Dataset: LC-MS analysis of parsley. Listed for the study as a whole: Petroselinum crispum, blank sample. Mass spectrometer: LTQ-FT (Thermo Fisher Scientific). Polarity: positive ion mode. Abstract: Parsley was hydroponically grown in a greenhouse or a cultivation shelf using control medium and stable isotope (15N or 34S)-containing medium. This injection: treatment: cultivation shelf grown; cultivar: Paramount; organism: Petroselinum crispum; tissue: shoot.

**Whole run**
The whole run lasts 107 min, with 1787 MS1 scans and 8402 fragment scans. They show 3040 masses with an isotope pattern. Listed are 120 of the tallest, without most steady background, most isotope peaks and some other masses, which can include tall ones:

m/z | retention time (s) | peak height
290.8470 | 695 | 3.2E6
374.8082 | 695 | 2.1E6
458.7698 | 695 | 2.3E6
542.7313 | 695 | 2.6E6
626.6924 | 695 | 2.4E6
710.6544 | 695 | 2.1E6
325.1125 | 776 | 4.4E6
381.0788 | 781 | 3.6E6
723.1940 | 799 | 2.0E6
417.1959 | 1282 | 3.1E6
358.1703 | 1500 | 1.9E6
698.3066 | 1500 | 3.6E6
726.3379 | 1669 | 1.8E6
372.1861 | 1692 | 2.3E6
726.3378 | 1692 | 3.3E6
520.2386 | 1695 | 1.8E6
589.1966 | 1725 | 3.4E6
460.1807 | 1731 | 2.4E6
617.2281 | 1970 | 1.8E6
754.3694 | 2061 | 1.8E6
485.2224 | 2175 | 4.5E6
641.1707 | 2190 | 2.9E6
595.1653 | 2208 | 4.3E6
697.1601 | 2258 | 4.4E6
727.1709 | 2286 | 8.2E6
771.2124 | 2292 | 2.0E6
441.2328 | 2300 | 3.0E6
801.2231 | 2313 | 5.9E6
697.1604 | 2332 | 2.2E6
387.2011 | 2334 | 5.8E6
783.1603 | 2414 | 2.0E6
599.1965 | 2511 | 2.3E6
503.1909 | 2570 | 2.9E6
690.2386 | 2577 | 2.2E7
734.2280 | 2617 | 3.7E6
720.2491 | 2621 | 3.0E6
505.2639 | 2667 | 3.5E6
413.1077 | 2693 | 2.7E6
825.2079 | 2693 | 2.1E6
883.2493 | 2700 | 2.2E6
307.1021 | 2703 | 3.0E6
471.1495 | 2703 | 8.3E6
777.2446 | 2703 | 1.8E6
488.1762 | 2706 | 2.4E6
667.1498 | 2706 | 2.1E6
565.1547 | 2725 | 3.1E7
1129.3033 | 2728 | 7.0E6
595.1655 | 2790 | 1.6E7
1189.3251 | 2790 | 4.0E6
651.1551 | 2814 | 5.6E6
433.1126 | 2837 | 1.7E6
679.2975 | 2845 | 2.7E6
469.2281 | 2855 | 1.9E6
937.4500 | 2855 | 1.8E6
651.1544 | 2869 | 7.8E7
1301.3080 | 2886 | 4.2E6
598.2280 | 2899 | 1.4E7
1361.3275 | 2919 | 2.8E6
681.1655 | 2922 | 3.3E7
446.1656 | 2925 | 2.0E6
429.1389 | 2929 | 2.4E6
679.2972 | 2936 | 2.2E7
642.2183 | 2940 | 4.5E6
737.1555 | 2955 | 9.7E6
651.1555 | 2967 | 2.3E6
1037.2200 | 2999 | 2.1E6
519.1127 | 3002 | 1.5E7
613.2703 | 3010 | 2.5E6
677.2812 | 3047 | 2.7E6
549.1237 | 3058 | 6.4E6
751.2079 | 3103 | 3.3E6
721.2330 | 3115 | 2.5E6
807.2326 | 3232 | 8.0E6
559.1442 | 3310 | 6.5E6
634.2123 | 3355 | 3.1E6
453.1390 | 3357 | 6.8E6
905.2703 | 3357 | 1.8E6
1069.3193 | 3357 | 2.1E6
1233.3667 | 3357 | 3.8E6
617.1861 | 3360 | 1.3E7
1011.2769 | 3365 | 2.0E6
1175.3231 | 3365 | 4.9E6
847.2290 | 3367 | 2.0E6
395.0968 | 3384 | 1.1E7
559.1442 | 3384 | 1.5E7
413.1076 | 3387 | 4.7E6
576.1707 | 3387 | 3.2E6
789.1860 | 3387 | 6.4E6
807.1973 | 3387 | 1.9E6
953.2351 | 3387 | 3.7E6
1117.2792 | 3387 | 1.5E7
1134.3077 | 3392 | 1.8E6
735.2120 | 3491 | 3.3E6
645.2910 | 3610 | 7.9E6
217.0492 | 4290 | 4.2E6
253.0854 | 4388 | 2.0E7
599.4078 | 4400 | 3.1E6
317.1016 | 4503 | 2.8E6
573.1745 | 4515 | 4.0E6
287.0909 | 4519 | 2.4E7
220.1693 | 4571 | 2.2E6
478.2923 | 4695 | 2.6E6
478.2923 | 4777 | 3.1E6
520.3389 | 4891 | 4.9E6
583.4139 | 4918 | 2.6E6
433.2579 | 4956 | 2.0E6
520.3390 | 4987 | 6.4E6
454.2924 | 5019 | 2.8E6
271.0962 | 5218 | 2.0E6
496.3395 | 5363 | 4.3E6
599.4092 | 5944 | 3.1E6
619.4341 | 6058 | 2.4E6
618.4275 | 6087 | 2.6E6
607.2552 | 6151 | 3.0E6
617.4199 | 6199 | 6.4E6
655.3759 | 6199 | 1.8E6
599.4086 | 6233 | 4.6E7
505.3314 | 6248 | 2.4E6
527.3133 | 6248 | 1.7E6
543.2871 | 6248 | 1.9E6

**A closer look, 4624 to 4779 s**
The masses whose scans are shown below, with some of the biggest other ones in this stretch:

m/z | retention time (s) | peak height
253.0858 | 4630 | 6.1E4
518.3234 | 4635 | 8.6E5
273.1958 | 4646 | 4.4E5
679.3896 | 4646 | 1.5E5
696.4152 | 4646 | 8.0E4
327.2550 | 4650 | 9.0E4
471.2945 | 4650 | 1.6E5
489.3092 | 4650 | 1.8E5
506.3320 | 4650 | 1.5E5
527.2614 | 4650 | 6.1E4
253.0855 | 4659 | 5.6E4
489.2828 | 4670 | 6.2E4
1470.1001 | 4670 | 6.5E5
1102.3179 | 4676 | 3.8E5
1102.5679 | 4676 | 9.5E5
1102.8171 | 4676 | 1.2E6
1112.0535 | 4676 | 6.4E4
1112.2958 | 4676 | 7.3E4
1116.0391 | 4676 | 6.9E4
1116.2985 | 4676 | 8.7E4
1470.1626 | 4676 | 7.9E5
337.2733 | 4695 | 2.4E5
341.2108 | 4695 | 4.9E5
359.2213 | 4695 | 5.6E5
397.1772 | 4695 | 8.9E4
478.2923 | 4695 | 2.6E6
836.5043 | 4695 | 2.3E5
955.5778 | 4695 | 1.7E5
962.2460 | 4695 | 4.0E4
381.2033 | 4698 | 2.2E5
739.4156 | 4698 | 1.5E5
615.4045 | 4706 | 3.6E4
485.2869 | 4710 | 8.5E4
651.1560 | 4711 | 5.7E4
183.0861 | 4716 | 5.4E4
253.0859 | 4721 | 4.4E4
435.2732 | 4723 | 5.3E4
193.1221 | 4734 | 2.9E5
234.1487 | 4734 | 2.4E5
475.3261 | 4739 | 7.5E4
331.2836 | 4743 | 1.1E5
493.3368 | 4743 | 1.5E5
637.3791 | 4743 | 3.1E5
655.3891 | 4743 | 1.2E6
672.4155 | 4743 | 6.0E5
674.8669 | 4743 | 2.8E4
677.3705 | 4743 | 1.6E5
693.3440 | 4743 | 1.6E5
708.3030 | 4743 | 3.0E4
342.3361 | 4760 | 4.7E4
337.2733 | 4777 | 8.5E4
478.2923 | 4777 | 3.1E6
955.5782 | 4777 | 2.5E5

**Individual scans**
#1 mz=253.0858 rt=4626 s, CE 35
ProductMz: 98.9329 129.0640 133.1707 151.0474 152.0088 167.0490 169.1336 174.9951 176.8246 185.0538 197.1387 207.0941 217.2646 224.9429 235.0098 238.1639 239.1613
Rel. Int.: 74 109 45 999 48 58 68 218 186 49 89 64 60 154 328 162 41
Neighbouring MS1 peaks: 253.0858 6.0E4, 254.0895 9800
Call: Best ion formula, uncertain: C16H13O3+. A better scan would help confirm this. Some main peaks are unassigned, so the spectrum may be mixed.

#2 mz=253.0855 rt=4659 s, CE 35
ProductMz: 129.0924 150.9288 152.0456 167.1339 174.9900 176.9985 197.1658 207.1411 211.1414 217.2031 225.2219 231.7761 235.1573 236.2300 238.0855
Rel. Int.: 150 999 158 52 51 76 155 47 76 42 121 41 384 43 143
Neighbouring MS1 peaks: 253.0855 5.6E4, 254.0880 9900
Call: Best ion formula, uncertain: C16H13O3+. A better scan would help confirm this. Some main peaks are unassigned, so the spectrum may be mixed.

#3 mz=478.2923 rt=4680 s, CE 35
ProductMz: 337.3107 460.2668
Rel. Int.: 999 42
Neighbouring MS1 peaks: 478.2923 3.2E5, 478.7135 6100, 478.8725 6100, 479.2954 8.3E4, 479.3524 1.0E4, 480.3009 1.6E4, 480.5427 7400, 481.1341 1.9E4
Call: Best ion formula, uncertain: C23H45NO7P+. A better scan would help confirm this.
Peaks:
- 337.3107 C22H41O2+

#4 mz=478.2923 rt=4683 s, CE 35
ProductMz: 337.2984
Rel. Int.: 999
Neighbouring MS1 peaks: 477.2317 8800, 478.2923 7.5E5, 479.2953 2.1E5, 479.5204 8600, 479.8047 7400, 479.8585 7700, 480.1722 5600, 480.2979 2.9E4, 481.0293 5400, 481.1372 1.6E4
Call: A weak lead: LPE 18:2, C23H44NO7P, [M+H]+. A better scan would help confirm this.

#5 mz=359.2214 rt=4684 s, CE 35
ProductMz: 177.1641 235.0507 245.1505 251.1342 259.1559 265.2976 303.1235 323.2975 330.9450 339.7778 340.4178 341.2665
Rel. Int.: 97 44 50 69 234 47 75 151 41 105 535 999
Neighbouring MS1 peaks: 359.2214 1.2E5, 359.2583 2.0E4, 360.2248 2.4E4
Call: Best ion formula, uncertain: C22H31O4+. Another ion of the same compound would help confirm this. Some main peaks are unassigned, so the spectrum may be mixed.

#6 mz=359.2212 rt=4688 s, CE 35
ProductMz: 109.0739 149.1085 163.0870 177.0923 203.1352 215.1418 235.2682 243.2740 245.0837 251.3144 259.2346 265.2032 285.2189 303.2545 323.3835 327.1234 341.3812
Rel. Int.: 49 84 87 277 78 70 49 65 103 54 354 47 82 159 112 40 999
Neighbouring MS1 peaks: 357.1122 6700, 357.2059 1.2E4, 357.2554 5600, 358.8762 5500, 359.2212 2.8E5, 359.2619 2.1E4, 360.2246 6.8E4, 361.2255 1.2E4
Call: Best ion formula, uncertain: C22H31O4+. Another ion of the same compound would help confirm this. Some main peaks are unassigned, so the spectrum may be mixed.

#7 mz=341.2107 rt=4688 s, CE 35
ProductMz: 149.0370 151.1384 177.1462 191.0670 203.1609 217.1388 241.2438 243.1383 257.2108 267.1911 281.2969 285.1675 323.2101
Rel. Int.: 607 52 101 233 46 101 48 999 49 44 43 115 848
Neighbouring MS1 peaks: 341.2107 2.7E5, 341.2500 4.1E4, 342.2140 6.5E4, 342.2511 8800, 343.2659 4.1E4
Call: Best ion formula, uncertain: C22H29O3+. Some main peaks are unassigned, so the spectrum may be mixed.

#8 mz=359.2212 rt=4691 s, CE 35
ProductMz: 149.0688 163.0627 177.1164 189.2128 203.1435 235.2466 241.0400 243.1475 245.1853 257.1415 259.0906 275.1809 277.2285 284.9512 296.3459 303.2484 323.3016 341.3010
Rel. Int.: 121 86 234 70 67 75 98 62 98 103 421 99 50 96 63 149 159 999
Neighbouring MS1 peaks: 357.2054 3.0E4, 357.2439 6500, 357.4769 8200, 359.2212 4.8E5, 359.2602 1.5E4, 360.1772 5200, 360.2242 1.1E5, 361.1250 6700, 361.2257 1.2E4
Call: Best ion formula, uncertain: C22H31O4+. Some main peaks are unassigned, so the spectrum may be mixed.

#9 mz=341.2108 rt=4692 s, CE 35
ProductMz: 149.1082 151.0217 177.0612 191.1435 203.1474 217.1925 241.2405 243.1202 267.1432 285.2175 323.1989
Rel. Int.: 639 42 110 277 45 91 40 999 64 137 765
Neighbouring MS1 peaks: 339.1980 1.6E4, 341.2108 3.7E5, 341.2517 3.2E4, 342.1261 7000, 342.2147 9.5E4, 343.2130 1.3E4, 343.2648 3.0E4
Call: Best ion formula, uncertain: C22H29O3+. Some main peaks are unassigned, so the spectrum may be mixed.

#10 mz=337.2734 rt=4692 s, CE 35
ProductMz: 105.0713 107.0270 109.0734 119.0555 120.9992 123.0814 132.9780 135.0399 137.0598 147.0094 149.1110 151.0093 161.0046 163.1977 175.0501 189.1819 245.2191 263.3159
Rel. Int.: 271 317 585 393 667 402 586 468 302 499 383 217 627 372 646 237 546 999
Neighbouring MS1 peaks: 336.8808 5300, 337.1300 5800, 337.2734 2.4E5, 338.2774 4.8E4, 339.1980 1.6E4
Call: Best ion formula, uncertain: C21H37O3+. Some main peaks are unassigned, so the spectrum may be mixed.

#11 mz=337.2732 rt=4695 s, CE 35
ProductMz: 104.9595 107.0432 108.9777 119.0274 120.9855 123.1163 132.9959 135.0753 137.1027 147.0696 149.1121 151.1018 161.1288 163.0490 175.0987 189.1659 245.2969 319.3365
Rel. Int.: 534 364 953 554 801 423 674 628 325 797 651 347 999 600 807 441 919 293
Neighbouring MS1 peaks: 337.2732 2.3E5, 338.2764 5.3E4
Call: No confident match or formula.

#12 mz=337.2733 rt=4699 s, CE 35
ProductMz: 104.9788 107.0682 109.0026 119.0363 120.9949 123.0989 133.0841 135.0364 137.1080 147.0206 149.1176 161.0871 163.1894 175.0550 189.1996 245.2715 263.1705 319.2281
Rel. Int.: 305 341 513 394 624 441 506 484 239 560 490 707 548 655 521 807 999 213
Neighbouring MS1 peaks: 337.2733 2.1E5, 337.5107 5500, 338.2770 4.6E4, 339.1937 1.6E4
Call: No annotation.

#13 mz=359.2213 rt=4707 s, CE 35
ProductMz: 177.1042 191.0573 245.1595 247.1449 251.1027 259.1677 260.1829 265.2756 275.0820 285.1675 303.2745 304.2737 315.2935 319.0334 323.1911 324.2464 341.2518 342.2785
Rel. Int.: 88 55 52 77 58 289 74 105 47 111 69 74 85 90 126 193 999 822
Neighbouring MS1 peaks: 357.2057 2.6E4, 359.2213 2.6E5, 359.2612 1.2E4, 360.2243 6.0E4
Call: Best ion formula, uncertain: C22H31O4+. A better scan would help confirm this. Some main peaks are unassigned, so the spectrum may be mixed.

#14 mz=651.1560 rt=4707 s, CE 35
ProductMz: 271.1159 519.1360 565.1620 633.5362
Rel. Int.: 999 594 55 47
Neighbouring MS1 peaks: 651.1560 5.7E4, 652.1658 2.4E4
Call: Composition C29H31O17+; not identified further. A better scan would help confirm this.

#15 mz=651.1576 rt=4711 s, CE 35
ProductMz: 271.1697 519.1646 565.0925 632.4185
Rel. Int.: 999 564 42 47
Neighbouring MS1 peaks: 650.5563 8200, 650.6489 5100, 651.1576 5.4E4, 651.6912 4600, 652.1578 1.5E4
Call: Composition C29H31O17+; not identified further. A better scan would help confirm this.
Peaks:
- 271.1697 C18H23O2+

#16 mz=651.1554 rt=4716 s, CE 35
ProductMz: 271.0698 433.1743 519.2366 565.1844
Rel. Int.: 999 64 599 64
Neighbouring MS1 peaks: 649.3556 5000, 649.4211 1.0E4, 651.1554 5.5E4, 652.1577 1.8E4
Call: Composition C29H31O17+; not identified further. A better scan would help confirm this. Some main peaks are unassigned, so the spectrum may be mixed.

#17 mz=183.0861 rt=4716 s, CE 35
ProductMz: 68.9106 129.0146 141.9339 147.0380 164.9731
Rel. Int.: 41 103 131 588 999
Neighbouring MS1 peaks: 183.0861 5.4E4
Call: Best ion formula, uncertain: C6H15O6+. A better scan would help confirm this. Some main peaks are unassigned, so the spectrum may be mixed.

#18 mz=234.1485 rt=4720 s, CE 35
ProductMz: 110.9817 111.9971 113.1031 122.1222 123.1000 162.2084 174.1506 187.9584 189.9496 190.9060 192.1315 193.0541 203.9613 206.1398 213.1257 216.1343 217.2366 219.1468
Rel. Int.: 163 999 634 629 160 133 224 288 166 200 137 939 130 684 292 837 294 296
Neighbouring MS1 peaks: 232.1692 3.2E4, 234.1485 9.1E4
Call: Best ion formula, uncertain: C14H20NO2+. Some main peaks are unassigned, so the spectrum may be mixed.

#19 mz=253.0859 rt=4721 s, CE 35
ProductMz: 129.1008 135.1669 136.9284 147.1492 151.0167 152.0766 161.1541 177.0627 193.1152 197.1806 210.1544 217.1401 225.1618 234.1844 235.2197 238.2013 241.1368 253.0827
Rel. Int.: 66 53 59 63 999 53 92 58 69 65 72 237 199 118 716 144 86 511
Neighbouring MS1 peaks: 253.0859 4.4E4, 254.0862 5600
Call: No confident match or formula.

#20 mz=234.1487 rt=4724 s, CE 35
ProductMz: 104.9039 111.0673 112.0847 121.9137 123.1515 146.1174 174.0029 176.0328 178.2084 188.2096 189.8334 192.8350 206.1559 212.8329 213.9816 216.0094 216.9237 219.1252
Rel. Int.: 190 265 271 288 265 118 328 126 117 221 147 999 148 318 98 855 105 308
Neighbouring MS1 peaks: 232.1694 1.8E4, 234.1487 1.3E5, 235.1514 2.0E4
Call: Best ion formula, uncertain: C14H20NO2+. Some main peaks are unassigned, so the spectrum may be mixed.

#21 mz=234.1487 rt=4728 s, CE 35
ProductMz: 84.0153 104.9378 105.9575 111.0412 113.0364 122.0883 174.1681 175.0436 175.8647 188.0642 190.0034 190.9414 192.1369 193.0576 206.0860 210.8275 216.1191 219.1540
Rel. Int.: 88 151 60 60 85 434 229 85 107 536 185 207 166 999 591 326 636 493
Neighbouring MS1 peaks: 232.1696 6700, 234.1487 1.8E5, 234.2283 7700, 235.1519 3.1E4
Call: Best ion formula, uncertain: C14H20NO2+. Some main peaks are unassigned, so the spectrum may be mixed.

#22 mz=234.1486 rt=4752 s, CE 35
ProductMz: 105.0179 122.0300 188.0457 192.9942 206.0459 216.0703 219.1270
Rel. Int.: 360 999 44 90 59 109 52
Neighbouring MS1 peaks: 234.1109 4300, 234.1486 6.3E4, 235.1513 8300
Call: Best ion formula, uncertain: C14H20NO2+. Some main peaks are unassigned, so the spectrum may be mixed.

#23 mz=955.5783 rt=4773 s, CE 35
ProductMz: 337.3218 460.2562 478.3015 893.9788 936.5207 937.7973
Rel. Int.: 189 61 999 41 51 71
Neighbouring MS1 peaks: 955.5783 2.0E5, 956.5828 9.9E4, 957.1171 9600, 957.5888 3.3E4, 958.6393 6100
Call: A weak lead: LPE 18:2, C23H44NO7P, [2M+H]+. Another ion of the same compound would help confirm this.
Peaks:
- 337.3218 C21H41N2O+

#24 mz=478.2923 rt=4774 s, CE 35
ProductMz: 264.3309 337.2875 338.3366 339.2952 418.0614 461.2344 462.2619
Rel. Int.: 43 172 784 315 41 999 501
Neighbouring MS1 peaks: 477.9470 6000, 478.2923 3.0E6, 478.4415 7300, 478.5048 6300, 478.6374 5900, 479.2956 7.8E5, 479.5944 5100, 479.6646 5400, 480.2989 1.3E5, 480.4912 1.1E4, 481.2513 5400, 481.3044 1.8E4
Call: Best ion formula, uncertain: C23H45NO7P+. A better scan would help confirm this. Some main peaks are unassigned, so the spectrum may be mixed.

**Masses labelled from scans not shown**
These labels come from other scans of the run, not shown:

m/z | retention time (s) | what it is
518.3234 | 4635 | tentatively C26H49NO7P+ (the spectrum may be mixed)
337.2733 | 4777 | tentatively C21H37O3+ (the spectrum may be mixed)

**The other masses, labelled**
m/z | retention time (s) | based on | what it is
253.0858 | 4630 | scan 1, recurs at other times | tentatively C16H13O3+ (the spectrum may be mixed) (perhaps background, or a peak's tail)
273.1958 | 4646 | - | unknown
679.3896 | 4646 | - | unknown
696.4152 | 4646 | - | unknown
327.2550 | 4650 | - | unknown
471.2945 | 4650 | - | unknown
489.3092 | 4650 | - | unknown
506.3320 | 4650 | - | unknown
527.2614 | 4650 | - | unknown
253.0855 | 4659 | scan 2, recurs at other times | tentatively C16H13O3+ (the spectrum may be mixed) (perhaps background, or a peak's tail)
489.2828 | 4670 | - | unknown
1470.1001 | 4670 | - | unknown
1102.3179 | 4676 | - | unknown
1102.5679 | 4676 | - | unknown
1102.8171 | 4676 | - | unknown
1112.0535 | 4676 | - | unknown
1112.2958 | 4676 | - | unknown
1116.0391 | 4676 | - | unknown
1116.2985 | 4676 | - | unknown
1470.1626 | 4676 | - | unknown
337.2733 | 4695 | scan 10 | tentatively C21H37O3+ (the spectrum may be mixed)
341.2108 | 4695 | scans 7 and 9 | tentatively C22H29O3+ (the spectrum may be mixed)
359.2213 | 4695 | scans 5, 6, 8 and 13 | tentatively C22H31O4+ (the spectrum may be mixed), which with 381.2033, 397.1772 and 739.4156 fits [M+H]+ of C22H30O4
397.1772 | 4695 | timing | probably [M+K]+ of the molecule that gives 359.2213 (tentatively C22H30O4)
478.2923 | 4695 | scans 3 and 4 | tentatively LPE 18:2, C23H44NO7P [M+H]+
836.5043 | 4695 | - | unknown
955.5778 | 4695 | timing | probably [2M+H]+ of the molecule that gives 478.2923 (tentatively LPE 18:2)
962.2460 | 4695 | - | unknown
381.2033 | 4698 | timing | probably [M+Na]+ of the molecule that gives 359.2213 (tentatively C22H30O4)
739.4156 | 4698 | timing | probably [2M+Na]+ of the molecule that gives 359.2213 (tentatively C22H30O4)
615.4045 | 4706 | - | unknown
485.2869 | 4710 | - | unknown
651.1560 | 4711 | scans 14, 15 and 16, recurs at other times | probably C29H31O17+ (perhaps background, or a peak's tail)
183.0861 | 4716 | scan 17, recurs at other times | tentatively C6H15O6+ (the spectrum may be mixed) (perhaps background, or a peak's tail)
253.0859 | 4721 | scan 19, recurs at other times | unknown (perhaps background, or a peak's tail)
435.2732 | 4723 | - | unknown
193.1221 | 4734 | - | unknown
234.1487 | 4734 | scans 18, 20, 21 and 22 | tentatively C14H20NO2+ (the spectrum may be mixed)
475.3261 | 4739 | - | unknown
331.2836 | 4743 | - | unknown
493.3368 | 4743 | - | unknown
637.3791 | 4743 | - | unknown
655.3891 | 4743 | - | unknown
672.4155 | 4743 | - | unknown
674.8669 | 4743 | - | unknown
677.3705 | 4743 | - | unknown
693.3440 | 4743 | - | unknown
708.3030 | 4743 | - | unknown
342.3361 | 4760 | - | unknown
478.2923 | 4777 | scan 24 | tentatively C23H45NO7P+ (the spectrum may be mixed)
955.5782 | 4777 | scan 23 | tentatively LPE 18:2, C23H44NO7P [2M+H]+

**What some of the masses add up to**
- At 4695 s, 2 masses probably come from one molecule, tentatively LPE 18:2 (C23H44NO7P): 478.2923 [M+H]+ and 955.5778 [2M+H]+.
- At 4695 s, 4 masses probably come from one molecule, C22H30O4: 359.2213 [M+H]+, 381.2033 [M+Na]+, 397.1772 [M+K]+ and 739.4156 [2M+Na]+.